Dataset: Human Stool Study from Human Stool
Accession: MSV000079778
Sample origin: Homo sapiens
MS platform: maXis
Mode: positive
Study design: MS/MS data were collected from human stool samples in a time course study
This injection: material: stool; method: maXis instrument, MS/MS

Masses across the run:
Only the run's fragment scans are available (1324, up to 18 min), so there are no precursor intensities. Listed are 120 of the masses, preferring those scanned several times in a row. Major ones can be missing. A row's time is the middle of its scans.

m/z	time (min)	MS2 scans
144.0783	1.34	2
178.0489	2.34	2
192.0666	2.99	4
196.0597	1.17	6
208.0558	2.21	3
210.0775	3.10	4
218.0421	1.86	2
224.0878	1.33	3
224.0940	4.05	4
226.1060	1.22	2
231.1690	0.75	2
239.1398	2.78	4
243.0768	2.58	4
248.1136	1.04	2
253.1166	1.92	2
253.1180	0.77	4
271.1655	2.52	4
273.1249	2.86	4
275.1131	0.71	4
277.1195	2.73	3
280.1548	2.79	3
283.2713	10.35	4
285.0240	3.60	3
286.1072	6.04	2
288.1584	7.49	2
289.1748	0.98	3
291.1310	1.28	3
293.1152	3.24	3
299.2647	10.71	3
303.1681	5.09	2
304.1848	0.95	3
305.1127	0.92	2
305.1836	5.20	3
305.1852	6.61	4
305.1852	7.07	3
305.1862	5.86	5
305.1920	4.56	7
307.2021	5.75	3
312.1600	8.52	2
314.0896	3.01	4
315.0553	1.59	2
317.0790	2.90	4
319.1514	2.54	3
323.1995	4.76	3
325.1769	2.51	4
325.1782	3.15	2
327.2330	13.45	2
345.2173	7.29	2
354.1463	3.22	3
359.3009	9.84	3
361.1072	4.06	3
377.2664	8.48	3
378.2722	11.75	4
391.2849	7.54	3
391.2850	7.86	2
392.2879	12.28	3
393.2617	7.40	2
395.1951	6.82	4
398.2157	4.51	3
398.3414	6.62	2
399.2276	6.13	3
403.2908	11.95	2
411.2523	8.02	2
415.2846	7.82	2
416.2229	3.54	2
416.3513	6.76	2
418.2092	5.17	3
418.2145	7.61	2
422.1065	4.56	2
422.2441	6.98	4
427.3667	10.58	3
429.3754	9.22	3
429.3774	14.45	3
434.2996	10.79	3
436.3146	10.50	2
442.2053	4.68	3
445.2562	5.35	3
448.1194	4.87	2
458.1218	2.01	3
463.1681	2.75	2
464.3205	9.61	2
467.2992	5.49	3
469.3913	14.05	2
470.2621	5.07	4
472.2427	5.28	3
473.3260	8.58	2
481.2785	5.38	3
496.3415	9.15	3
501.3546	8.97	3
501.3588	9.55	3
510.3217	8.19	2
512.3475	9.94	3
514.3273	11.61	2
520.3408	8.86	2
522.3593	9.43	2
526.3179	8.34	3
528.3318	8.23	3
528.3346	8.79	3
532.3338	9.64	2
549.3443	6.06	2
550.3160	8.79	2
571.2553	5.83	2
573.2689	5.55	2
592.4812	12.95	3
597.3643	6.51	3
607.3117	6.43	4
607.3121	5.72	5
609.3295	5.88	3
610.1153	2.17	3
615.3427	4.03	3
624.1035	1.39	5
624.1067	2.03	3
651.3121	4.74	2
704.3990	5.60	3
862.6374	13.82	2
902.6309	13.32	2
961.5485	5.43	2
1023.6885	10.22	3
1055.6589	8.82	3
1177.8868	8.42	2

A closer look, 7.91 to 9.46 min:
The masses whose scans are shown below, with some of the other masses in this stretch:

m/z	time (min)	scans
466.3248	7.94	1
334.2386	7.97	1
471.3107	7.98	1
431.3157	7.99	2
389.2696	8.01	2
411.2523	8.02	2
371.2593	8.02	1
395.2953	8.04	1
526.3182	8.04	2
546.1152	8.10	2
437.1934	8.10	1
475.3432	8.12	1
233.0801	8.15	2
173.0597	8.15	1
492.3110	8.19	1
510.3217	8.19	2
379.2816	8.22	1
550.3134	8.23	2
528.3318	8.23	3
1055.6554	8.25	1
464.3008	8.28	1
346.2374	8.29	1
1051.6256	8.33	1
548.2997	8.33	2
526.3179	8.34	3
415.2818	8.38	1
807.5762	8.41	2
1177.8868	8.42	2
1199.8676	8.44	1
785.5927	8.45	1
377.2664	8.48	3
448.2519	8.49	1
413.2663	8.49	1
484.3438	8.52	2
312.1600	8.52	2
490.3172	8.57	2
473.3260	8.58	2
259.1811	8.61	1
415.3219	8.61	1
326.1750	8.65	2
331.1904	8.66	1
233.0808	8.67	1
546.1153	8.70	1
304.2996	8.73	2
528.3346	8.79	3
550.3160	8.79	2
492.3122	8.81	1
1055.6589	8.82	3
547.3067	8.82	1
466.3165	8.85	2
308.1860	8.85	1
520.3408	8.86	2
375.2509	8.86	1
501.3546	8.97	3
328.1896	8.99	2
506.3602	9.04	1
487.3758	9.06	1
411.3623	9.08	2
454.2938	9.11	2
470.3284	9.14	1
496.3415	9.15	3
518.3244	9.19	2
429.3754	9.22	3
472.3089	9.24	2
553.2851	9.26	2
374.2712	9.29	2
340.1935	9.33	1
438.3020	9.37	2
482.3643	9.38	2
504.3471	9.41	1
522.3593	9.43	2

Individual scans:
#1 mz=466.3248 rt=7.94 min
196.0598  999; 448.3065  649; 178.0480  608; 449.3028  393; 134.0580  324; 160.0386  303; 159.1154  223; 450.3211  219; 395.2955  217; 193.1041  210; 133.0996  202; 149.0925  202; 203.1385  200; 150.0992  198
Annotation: Formula: undetermined. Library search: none.

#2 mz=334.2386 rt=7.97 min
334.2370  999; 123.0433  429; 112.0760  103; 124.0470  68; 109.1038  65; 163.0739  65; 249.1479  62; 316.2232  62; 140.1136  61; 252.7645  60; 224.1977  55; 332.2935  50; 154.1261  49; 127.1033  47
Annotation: The ion is C20H32NO3+.
Fragment ions:
112.0760 = C6H10NO+
123.0433 = C7H7O2+
163.0739 = C10H11O2+
249.1479 = C15H21O3+ loss of C5H11N
334.2370 = precursor

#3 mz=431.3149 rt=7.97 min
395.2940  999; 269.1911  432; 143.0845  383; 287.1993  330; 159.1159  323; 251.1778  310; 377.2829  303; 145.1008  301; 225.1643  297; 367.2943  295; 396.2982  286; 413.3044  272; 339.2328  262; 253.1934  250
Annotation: The ion is C27H43O4+.
Fragment ions:
143.0845 = C11H11+
145.1008 = C11H13+
159.1159 = C12H15+
225.1643 = C17H21+
253.1934 = C19H25+
269.1911 = C19H25O+
287.1993 = C19H27O2+
377.2829 = C27H37O+ loss of 3 H2O
395.2940 = C27H39O2+ loss of 2 H2O
413.3044 = C27H41O3+ loss of H2O

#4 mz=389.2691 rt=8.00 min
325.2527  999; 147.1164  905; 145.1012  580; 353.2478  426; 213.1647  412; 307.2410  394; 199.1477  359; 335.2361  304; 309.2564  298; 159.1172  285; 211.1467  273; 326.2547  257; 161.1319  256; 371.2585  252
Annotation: The ion is C24H37O4+.
Fragment ions:
145.1012 = C11H13+
147.1164 = C11H15+
159.1172 = C12H15+
161.1319 = C12H17+
199.1477 = C15H19+
211.1467 = C16H19+
213.1647 = C16H21+
307.2410 = C23H31+
309.2564 = C23H33+ loss of CH4O4
325.2527 = C23H33O+ loss of CH2O2 + H2O
335.2361 = C24H31O+ loss of 3 H2O
353.2478 = C24H33O2+ loss of 2 H2O
371.2585 = C24H35O3+ loss of H2O

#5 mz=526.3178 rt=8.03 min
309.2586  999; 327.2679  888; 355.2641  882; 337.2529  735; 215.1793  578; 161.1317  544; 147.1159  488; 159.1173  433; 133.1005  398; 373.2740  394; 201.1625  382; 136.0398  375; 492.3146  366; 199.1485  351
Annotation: Low-mass fragments fit 159.1173 C12H15+. Formula candidates: C28H48NO6S+ 0.20. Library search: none. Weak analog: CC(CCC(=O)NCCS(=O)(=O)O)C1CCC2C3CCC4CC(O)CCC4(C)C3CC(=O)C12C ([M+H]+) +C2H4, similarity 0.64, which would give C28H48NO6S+.

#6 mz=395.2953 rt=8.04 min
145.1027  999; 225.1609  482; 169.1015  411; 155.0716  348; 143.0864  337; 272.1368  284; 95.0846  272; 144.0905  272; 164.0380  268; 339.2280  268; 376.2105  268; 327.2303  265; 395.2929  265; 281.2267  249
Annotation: Losses from the precursor: C5H8 to 327.2303. Low-mass fragments fit 169.1015 C13H13+. Formula: undetermined. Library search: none.

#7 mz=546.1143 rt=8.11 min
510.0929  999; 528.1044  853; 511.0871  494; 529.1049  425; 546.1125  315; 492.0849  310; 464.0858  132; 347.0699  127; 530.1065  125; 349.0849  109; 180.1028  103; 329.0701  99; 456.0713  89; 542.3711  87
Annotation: Ion C27H20N3O10+, likely [M+H]+ of C27H19N3O10; structure open.
Fragment ions:
456.0713 = C25H14NO8+ loss of C2H6N2O2
464.0858 = C26H14N3O6+
492.0849 = C27H14N3O7+ loss of 3 H2O
510.0929 = C27H16N3O8+ loss of 2 H2O
528.1044 = C27H18N3O9+ loss of H2O
546.1125 = precursor

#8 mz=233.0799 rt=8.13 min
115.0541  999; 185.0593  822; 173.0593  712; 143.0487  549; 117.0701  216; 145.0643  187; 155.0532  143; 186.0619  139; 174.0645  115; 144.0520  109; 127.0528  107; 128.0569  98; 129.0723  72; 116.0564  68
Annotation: The ion is C13H13O4+.
Ranked candidates for C13H12O4 [M+H]+:
methyl (2E,4E)-5-(1,3-benzodioxol-5-yl)penta-2,4-dienoate, COC(=O)C=CC=Cc1ccc2c(c1)OCO2 6%
O=C1CC2Cc3cc4c(cc3CC2O1)OCO4 4%
5-(1,3-benzodioxol-5-yl)-3-methylpenta-2,4-dienoic acid, CC(C=Cc1ccc2c(c1)OCO2)=CC(=O)O 4%
not listed 86%
Fragment ions:
115.0541 = C9H7+
117.0701 = C9H9+
127.0528 = C10H7+
143.0487 = C10H7O+ loss of C3H6O3
145.0643 = C10H9O+ loss of C3H4O3
173.0593 = C11H9O2+ loss of C2H4O2
185.0593 = C12H9O2+ loss of CH4O2

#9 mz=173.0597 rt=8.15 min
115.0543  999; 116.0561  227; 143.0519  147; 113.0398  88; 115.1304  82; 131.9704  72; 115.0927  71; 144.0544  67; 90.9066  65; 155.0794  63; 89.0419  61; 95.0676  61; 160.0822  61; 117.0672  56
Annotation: Ion C11H9O2+, likely [M+H]+ of C11H8O2; structure open. A better scan would help confirm this.
Fragment ions:
113.0398 = C9H5+ loss of C2H4O2
115.0543 = C9H7+ loss of C2H2O2

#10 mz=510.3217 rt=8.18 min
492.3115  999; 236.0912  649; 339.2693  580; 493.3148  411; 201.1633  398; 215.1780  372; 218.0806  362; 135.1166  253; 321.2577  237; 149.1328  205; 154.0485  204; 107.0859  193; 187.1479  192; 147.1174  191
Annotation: The ion is C31H44NO5+.
Fragment ions:
107.0859 = C8H11+
135.1166 = C10H15+
147.1174 = C11H15+
149.1328 = C11H17+
154.0485 = C7H8NO3+
187.1479 = C14H19+
201.1633 = C15H21+
215.1780 = C16H23+
218.0806 = C12H12NO3+
236.0912 = C12H14NO4+
321.2577 = C24H33+
339.2693 = C24H35O+
492.3115 = C31H42NO4+ loss of H2O

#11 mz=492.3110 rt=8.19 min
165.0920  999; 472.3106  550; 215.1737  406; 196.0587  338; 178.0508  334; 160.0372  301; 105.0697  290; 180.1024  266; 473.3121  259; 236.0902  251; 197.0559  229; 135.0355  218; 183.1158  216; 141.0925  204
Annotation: Low-mass fragments fit 105.0697 C8H9+. Formula: undetermined. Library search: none.

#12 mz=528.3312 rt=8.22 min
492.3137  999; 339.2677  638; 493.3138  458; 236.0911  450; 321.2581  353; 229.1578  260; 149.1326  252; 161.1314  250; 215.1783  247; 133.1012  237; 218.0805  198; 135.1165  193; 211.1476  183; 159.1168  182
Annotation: Ion C31H46NO6+, likely [M+H]+ of C31H45NO6; structure open.
Ranked candidates for C31H45NO6 [M+H]+:
CC(CCC(=O)Nc1ccc(O)c(C(=O)O)c1)C1CCC2C3CCC4CC(O)CCC4(C)C3CC(O)C12C (in silico) 18%
CC(CCC(=O)Nc1ccc(O)c(C(=O)O)c1)C1CCC2C3C(O)CC4CC(O)CCC4(C)C3CCC12C 6%
not listed 76%
Fragment ions:
133.1012 = C10H13+
135.1165 = C10H15+
149.1326 = C11H17+
159.1168 = C12H15+
161.1314 = C12H17+
211.1476 = C16H19+
215.1783 = C16H23+
218.0805 = C12H12NO3+
229.1578 = C16H21O+
236.0911 = C12H14NO4+
321.2581 = C24H33+
339.2677 = C24H35O+
492.3137 = C31H42NO4+ loss of 2 H2O

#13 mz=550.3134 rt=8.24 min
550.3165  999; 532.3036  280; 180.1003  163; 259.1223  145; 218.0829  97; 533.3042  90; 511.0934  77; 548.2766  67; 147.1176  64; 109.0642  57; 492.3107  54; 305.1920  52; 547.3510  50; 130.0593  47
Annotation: Elutes with scan 12, and the two masses fit one molecule, C31H45NO6, as [M+H]+ there and [M+Na]+ here. The ion is then C31H45NNaO6+.
Fragment ions:
109.0642 = C7H9O+
147.1176 = C11H15+
305.1920 = C22H25O+
532.3036 = C31H43NNaO5+ loss of H2O
550.3165 = precursor

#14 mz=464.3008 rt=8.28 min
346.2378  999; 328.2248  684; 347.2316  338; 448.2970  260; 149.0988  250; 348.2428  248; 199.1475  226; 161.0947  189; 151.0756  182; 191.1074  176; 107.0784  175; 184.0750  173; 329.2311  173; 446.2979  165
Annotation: Ion formula probably C26H42NO6+.

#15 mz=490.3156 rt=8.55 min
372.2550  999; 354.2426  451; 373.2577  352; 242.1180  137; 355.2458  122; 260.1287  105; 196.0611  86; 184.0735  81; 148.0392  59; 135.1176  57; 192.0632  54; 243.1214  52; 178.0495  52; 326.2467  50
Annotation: Ion C28H44NO6+, likely [M+H]+ of C28H43NO6; structure open. A better scan would help confirm this.
Fragment ions:
135.1176 = C10H15+
148.0392 = C8H6NO2+
178.0495 = C9H8NO3+
196.0611 = C9H10NO4+
242.1180 = C15H16NO2+
260.1287 = C15H18NO3+
326.2467 = C22H32NO+
354.2426 = C23H32NO2+
372.2550 = C23H34NO3+

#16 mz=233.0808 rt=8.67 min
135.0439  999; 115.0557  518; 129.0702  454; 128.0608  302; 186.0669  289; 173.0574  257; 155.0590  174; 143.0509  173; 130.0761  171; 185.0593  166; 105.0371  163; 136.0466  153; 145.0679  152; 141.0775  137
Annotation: The ion is C13H13O4+.

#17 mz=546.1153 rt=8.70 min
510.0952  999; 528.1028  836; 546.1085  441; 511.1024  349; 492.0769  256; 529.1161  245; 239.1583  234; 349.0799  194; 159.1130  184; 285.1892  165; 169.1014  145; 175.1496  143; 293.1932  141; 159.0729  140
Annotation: Ion formula probably C27H20N3O10+. A better scan would help confirm this.
Ranked candidates for C27H19N3O10 [M+H]+:
O=C(O)c1cc(N=C2C=C(Nc3ccc(O)c(C(=O)O)c3)C(=Nc3ccc(O)c(C(=O)O)c3)C=C2O)ccc1O 10%
not listed 90%
Fragment ions:
169.1014 = C13H13+
349.0799 = C19H13N2O5+
510.0952 = C27H16N3O8+ loss of 2 H2O
528.1028 = C27H18N3O9+ loss of H2O
546.1085 = precursor

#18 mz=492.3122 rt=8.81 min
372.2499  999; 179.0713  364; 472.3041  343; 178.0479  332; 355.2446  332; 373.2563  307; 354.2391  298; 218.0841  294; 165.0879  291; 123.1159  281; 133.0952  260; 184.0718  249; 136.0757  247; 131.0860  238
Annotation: Losses from the precursor: HF to 472.3041. Low-mass fragments fit 131.0860 C10H11+. Formula: undetermined. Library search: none.

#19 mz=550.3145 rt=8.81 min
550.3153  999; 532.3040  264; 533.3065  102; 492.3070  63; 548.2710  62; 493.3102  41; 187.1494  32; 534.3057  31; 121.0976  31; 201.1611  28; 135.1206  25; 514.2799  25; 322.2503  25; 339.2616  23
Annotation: Ion formula probably C31H45NNaO6+.
Fragment ions:
187.1494 = C14H19+
532.3040 = C31H43NNaO5+ loss of H2O
550.3153 = precursor

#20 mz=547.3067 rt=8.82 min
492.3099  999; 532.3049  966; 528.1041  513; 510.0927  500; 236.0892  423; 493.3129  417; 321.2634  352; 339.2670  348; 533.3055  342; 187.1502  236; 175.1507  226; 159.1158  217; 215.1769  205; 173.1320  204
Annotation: Formula: undetermined. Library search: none.

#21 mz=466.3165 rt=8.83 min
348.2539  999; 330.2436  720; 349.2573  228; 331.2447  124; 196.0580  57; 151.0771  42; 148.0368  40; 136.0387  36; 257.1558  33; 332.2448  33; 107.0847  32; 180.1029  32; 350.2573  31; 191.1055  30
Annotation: Ion C26H44NO6+, likely [M+H]+ of C26H43NO6; structure open.
Fragment ions:
330.2436 = C21H32NO2+
348.2539 = C21H34NO3+

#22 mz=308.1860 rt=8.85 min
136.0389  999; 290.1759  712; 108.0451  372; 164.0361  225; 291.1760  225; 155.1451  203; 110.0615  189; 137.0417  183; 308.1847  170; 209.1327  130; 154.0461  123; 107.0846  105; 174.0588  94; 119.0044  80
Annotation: Ion C17H26NO4+, likely [M+H]+ of C17H25NO4; structure open.
Ranked candidates for C17H25NO4 [M+H]+:
5-(decanoylamino)-2-hydroxybenzoic acid, CCCCCCCCCC(=O)Nc1ccc(O)c(C(=O)O)c1 19%
4-(decanoylamino)-2-hydroxybenzoic acid, CCCCCCCCCC(=O)Nc1ccc(C(=O)O)c(O)c1 3%
not listed 78%
Fragment ions:
107.0846 = C8H11+
108.0451 = C6H6NO+
136.0389 = C7H6NO2+
209.1327 = C16H17+
290.1759 = C17H24NO3+ loss of H2O
308.1847 = precursor

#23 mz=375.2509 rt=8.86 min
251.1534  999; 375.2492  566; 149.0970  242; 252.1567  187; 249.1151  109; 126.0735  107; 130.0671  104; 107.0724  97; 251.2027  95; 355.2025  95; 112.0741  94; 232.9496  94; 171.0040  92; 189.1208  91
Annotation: Ion formula probably C23H35O4+. A better scan would help confirm this. Much of the strong signal is not assigned to this ion.

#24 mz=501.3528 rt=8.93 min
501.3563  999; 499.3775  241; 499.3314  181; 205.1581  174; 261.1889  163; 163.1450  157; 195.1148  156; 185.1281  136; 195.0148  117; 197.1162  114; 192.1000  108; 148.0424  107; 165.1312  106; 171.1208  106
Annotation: Ion formula probably C31H49O5+. A better scan would help confirm this.

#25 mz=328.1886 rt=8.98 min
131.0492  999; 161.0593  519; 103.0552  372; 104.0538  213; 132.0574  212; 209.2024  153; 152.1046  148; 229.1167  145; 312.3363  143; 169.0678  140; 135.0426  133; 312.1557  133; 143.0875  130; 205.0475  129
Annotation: Ion formula probably C20H26NO3+. A better scan would help confirm this.
Fragment ions:
103.0552 = C8H7+
131.0492 = C9H7O+
135.0426 = C8H7O2+
161.0593 = C10H9O2+
312.1557 = C19H22NO3+ loss of CH4

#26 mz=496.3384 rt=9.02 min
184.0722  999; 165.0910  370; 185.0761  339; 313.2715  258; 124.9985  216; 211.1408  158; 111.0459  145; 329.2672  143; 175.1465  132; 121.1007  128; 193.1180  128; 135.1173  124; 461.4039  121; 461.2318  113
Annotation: The ion is C24H51NO7P+. A better scan would help confirm this.
Fragment ions:
121.1007 = C9H13+
124.9985 = C2H6O4P+
135.1173 = C10H15+
165.0910 = C10H13O2+
175.1465 = C13H19+
184.0722 = C5H15NO4P+
313.2715 = C19H37O3+
329.2672 = C19H37O4+

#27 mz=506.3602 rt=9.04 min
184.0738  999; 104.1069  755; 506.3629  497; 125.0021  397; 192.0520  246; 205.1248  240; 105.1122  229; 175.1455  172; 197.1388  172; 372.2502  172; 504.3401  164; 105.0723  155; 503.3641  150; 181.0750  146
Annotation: Ion formula probably C26H53NO6P+.

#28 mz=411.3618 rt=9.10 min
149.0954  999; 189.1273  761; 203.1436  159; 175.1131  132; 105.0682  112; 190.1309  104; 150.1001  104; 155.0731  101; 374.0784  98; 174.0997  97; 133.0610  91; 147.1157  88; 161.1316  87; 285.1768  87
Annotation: Ion formula probably C29H47O+. A better scan would help confirm this.
Fragment ions:
105.0682 = C8H9+
147.1157 = C11H15+
149.0954 = C10H13O+
161.1316 = C12H17+
189.1273 = C13H17O+
203.1436 = C14H19O+

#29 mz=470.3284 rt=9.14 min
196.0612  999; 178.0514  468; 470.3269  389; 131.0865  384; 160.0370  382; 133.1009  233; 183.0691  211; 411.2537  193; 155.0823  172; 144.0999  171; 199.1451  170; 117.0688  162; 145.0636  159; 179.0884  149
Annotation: Losses from the precursor: C3H9N to 411.2537. Low-mass fragments fit 133.1009 C10H13+. Formula: undetermined. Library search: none.

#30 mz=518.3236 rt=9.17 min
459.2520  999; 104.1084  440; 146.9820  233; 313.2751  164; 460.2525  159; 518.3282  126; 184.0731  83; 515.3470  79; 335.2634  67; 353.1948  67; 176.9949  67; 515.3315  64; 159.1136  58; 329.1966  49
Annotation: The ion is C24H50NNaO7P+. A better scan would help confirm this.

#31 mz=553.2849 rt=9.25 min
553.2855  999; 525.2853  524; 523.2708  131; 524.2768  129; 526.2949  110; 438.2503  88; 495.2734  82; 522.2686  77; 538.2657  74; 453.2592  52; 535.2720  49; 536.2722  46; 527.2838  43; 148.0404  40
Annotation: Losses from the precursor: CO to 525.2853, CH2O to 523.2708. Formula candidates: C30H41N4O4S+ 0.09. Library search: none.

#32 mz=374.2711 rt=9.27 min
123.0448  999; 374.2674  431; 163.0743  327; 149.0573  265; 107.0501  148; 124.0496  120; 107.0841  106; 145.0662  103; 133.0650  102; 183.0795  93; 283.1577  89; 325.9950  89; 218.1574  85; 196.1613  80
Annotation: The ion is C23H36NO3+. Likely class: Phenols. A better scan would help confirm this.
Fragment ions:
107.0501 = C7H7O+
107.0841 = C8H11+
123.0448 = C7H7O2+
133.0650 = C9H9O+
163.0743 = C10H11O2+
183.0795 = C13H11O+
374.2674 = precursor

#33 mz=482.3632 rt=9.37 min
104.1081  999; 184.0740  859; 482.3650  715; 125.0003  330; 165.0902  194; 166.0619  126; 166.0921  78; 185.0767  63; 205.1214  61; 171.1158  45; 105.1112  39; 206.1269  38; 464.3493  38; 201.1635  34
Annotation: Low-mass fragments fit 104.1081 C5H14NO+. Commonly read as 104.1081 (choline), though other structures fit. Formula: undetermined. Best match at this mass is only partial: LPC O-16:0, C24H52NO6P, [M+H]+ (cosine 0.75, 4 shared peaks).

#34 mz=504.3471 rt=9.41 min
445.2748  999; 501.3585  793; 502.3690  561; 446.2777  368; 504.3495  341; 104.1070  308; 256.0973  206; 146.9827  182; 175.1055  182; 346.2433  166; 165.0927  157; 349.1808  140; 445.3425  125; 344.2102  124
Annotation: Ion formula probably C24H52NNaO6P+. This ion alone may not settle the call.

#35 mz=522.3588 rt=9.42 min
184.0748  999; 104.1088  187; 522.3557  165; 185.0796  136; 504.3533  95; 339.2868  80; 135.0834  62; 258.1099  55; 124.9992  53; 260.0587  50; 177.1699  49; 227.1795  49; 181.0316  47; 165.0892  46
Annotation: The ion is C26H53NO7P+. A better scan would help confirm this.
Fragment ions:
124.9992 = C2H6O4P+
165.0892 = C10H13O2+
184.0748 = C12H10NO+
227.1795 = C17H23+
339.2868 = C21H39O3+
522.3557 = precursor

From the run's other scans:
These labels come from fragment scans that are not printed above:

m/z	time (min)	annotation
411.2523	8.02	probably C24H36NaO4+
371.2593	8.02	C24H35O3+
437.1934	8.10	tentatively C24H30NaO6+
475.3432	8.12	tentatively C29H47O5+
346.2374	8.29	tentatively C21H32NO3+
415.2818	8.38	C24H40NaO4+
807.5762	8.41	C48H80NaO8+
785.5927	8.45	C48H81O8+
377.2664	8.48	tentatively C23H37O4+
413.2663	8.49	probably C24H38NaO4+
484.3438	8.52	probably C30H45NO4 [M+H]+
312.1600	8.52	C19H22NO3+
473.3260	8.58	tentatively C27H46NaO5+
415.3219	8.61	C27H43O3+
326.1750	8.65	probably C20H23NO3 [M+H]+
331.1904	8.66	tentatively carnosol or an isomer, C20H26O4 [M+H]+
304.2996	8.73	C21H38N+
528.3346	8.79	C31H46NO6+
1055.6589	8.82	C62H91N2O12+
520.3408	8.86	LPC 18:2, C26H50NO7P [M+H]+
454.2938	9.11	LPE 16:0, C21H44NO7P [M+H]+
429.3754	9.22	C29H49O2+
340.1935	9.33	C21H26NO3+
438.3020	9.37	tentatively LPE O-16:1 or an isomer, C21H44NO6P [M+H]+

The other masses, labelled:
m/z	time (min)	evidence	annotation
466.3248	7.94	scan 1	no label
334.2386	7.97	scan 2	C20H32NO3+
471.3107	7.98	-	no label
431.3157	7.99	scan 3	C27H43O4+
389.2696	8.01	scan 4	C24H37O4+
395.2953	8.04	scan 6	no label
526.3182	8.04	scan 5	no label
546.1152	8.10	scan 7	probably C27H19N3O10 [M+H]+
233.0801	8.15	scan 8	C13H13O4+
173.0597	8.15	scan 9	probably C11H8O2 [M+H]+
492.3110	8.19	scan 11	no label
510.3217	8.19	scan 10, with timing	probably [M+H-H2O]+ of the molecule that gives 528.3318 (C31H45NO6)
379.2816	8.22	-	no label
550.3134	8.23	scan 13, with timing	probably [M+Na]+ of the molecule that gives 528.3318 (C31H45NO6)
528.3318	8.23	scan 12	probably C31H45NO6 [M+H]+
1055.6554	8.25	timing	probably [2M+H]+ of the molecule that gives 528.3318 (C31H45NO6)
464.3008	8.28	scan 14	tentatively C26H42NO6+
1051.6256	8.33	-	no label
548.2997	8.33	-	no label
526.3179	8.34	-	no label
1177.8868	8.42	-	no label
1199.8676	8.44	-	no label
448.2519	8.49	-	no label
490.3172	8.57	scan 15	probably C28H43NO6 [M+H]+
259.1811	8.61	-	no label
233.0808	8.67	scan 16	probably C13H13O4+
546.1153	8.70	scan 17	tentatively C27H20N3O10+
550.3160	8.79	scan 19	tentatively C31H45NNaO6+
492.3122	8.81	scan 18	no label
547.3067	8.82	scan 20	no label
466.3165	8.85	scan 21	probably C26H43NO6 [M+H]+
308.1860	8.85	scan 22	probably C17H25NO4 [M+H]+
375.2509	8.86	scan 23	tentatively C23H35O4+ (the spectrum may be mixed)
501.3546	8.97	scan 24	tentatively C31H49O5+
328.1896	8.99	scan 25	tentatively C20H26NO3+
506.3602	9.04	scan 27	tentatively C26H53NO6P+
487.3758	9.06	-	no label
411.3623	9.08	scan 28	tentatively C29H47O+
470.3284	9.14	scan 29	no label
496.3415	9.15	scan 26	probably C24H51NO7P+
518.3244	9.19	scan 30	probably C24H50NNaO7P+
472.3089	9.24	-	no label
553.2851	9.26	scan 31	no label
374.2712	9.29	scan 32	probably C23H36NO3+
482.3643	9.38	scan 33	no label
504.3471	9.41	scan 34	tentatively C24H52NNaO6P+
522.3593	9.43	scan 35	probably C26H53NO7P+

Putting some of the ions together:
- At 8.23 min, 4 masses probably come from one molecule, C31H45NO6: 528.3318 [M+H]+, 550.3134 [M+Na]+, 510.3217 [M+H-H2O]+ and 1055.6554 [2M+H]+.